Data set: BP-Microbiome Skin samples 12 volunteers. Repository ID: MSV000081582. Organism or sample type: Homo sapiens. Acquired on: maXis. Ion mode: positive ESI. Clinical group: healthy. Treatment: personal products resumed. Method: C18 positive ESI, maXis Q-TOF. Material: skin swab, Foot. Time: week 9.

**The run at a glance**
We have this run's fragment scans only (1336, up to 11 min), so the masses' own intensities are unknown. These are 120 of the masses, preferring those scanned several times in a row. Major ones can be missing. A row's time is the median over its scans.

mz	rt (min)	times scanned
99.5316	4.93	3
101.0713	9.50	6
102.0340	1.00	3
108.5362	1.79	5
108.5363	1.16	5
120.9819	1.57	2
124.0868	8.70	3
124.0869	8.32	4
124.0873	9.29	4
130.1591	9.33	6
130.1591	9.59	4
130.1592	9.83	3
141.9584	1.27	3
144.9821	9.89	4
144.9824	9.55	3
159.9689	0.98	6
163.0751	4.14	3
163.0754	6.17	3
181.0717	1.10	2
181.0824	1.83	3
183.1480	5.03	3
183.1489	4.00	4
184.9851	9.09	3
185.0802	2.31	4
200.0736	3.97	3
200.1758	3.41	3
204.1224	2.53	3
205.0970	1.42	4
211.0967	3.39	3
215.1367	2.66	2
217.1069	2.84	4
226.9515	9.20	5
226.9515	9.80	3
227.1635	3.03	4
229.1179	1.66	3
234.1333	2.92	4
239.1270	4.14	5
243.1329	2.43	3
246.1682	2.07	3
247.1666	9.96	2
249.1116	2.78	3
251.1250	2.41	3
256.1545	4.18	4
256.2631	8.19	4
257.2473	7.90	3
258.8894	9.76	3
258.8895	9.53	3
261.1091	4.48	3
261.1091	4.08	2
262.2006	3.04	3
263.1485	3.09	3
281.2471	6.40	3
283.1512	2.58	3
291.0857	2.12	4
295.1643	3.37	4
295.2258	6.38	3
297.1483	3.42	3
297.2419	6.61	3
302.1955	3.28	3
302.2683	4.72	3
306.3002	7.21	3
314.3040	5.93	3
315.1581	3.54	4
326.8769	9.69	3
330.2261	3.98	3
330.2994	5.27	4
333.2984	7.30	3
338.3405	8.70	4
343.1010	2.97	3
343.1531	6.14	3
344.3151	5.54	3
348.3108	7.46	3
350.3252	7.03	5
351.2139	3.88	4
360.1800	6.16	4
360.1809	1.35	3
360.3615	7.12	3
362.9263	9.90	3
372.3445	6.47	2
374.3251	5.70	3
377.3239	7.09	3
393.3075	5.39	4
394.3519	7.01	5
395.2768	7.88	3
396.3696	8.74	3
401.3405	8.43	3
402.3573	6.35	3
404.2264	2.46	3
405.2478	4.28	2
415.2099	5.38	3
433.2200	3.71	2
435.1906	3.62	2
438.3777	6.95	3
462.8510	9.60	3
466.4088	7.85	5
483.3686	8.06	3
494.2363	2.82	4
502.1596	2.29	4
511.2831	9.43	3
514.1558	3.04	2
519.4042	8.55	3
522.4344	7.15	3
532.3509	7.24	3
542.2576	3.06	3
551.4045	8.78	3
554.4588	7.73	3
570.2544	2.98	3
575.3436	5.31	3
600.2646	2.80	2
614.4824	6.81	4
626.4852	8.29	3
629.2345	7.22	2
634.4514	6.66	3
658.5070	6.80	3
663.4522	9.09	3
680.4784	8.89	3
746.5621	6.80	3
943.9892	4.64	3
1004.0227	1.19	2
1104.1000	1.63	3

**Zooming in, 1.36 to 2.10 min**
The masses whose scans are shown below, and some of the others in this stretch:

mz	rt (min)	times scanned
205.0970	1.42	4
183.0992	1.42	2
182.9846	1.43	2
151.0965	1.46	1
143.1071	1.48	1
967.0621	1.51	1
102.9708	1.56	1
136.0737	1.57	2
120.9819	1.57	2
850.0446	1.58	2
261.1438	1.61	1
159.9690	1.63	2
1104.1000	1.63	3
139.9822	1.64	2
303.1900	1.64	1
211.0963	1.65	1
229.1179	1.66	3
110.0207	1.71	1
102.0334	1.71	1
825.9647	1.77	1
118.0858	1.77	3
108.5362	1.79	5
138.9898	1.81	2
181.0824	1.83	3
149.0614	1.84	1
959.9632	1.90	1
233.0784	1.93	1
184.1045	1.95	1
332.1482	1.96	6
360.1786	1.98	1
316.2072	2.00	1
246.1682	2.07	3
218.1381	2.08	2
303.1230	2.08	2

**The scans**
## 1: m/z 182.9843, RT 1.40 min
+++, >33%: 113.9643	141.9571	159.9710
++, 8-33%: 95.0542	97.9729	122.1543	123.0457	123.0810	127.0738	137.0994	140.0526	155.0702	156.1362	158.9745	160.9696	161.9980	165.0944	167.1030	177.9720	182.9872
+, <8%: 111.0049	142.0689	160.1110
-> Reads as inorganic or metal-containing ion. A better scan would help confirm this.

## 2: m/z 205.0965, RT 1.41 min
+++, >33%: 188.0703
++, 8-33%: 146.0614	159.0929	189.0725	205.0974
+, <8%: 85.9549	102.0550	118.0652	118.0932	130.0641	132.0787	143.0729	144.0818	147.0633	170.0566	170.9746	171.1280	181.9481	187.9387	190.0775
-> [M+H]+ of C11H12N2O2, probably Tryptophan, NC(Cc1c[nH]c2ccccc12)C(=O)O. Class: Indoles and derivatives.
Chance of each structure for C11H12N2O2 [M+H]+: Tryptophan, NC(Cc1c[nH]c2ccccc12)C(=O)O 0.82 | other 0.18
Peak formulas, by exact mass: 144.0818 = C10H10N+ loss of CH3NO2 | 146.0614 = C9H8NO+ loss of C2H5NO | 159.0929 = C10H11N2+ tryptophan immonium | 188.0703 = C11H10NO2+ loss of NH3 | 205.0974 = C11H13N2O2+ (precursor)

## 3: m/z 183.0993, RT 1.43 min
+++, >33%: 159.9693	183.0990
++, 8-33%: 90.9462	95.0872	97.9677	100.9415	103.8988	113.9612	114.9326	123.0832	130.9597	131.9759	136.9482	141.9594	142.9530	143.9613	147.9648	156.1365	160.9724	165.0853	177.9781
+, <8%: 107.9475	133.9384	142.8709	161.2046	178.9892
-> Reads as inorganic or metal-containing ion. A better scan would help confirm this.

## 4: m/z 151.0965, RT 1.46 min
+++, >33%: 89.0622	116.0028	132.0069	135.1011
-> The ion is C6H15O4+.

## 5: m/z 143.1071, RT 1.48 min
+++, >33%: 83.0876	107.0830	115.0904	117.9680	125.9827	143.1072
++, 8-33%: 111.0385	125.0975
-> Best ion formula, uncertain: C8H15O2+.

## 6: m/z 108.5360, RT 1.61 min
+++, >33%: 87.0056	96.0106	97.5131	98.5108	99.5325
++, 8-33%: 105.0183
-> Reads as inorganic or metal-containing ion. A better scan would help confirm this.

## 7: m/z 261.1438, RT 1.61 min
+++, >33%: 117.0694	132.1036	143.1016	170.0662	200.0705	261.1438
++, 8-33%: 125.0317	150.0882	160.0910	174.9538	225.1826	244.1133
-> The ion is C11H21N2O5+. A better scan would help confirm this. Some main peaks are unassigned, so the spectrum may be mixed.

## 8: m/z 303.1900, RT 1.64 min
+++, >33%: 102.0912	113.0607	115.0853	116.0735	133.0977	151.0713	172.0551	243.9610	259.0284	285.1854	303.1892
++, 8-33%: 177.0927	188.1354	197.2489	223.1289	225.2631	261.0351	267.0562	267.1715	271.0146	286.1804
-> Low-mass fragments fit 115.0853 C5H11N2O+, 113.0607 C6H9O2+.

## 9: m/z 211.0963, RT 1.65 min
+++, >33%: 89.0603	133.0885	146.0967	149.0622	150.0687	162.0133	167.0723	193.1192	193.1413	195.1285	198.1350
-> The ion is C11H15O4+. A better scan would help confirm this. Some main peaks are unassigned, so the spectrum may be mixed.

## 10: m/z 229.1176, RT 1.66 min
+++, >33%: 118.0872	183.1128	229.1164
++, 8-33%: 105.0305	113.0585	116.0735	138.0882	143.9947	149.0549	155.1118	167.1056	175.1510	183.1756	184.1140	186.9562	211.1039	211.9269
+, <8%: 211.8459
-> The ion is C10H17N2O4+. A better scan would help confirm this.

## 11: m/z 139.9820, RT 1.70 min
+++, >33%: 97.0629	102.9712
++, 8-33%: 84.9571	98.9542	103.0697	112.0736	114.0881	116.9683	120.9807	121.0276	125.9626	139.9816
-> Reads as inorganic or metal-containing ion. A better scan would help confirm this.

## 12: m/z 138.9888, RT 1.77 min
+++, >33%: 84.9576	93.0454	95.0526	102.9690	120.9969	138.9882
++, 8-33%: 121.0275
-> Reads as inorganic or metal-containing ion. A better scan would help confirm this.

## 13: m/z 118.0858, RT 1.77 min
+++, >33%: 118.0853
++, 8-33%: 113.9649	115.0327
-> The ion is C5H12NO2+. A better scan would help confirm this.

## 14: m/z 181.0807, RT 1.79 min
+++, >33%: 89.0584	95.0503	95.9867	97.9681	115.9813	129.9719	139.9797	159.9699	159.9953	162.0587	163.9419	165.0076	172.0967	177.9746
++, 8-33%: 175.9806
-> Low-mass fragments fit 89.0584 C4H9O2+.

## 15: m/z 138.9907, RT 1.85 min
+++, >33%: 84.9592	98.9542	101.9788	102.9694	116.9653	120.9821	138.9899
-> Reads as inorganic or metal-containing ion.

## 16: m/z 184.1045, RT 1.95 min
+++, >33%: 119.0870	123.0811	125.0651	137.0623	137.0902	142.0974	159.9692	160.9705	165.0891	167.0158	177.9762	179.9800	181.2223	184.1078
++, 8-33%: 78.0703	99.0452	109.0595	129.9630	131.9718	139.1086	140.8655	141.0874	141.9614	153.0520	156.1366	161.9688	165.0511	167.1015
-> Best ion formula, uncertain: C10H15O3+. The selected precursor is its M+1 isotope peak.

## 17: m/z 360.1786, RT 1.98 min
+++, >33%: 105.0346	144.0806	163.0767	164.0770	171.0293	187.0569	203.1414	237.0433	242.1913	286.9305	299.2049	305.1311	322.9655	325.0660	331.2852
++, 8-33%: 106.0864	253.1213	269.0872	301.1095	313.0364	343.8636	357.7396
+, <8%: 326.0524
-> Best ion formula, uncertain: C20H26NO5+. A better scan would help confirm this. Some main peaks are unassigned, so the spectrum may be mixed.

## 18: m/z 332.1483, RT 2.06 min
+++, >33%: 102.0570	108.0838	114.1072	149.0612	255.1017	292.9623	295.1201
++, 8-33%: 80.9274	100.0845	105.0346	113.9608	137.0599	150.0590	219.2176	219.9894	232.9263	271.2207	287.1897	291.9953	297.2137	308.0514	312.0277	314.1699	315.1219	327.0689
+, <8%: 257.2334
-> Best ion formula, uncertain: C18H22NO5+. Some main peaks are unassigned, so the spectrum may be mixed.

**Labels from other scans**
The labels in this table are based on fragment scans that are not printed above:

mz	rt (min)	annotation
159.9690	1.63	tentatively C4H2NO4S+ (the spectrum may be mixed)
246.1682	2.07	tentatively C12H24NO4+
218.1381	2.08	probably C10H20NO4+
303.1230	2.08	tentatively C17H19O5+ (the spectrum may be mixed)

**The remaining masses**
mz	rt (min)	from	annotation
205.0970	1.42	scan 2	likely Tryptophan, C11H12N2O2 [M+H]+
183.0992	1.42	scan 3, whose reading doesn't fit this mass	unlabelled
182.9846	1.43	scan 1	probably an inorganic or metal-containing ion
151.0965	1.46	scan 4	probably C6H15O4+
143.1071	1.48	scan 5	tentatively C8H15O2+
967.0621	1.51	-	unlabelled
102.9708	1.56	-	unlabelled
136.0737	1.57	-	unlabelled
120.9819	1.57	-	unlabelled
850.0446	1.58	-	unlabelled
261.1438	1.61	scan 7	probably C11H21N2O5+ (the spectrum may be mixed)
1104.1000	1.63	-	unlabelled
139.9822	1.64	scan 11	probably an inorganic or metal-containing ion
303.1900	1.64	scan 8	unlabelled
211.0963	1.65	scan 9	probably C11H15O4+ (the spectrum may be mixed)
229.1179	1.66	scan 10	probably C10H17N2O4+
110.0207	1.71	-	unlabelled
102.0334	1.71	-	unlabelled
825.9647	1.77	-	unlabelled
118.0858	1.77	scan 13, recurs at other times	probably C5H12NO2+ (perhaps background, or a peak's tail)
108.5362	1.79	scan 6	probably an inorganic or metal-containing ion
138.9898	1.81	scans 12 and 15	probably an inorganic or metal-containing ion
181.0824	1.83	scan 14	unlabelled
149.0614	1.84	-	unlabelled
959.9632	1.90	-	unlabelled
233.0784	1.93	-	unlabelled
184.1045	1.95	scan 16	perhaps an isotope peak of C10H15O3+
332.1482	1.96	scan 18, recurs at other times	tentatively C18H22NO5+ (the spectrum may be mixed) (perhaps background, or a peak's tail)
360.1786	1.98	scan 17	tentatively C20H26NO5+ (the spectrum may be mixed)
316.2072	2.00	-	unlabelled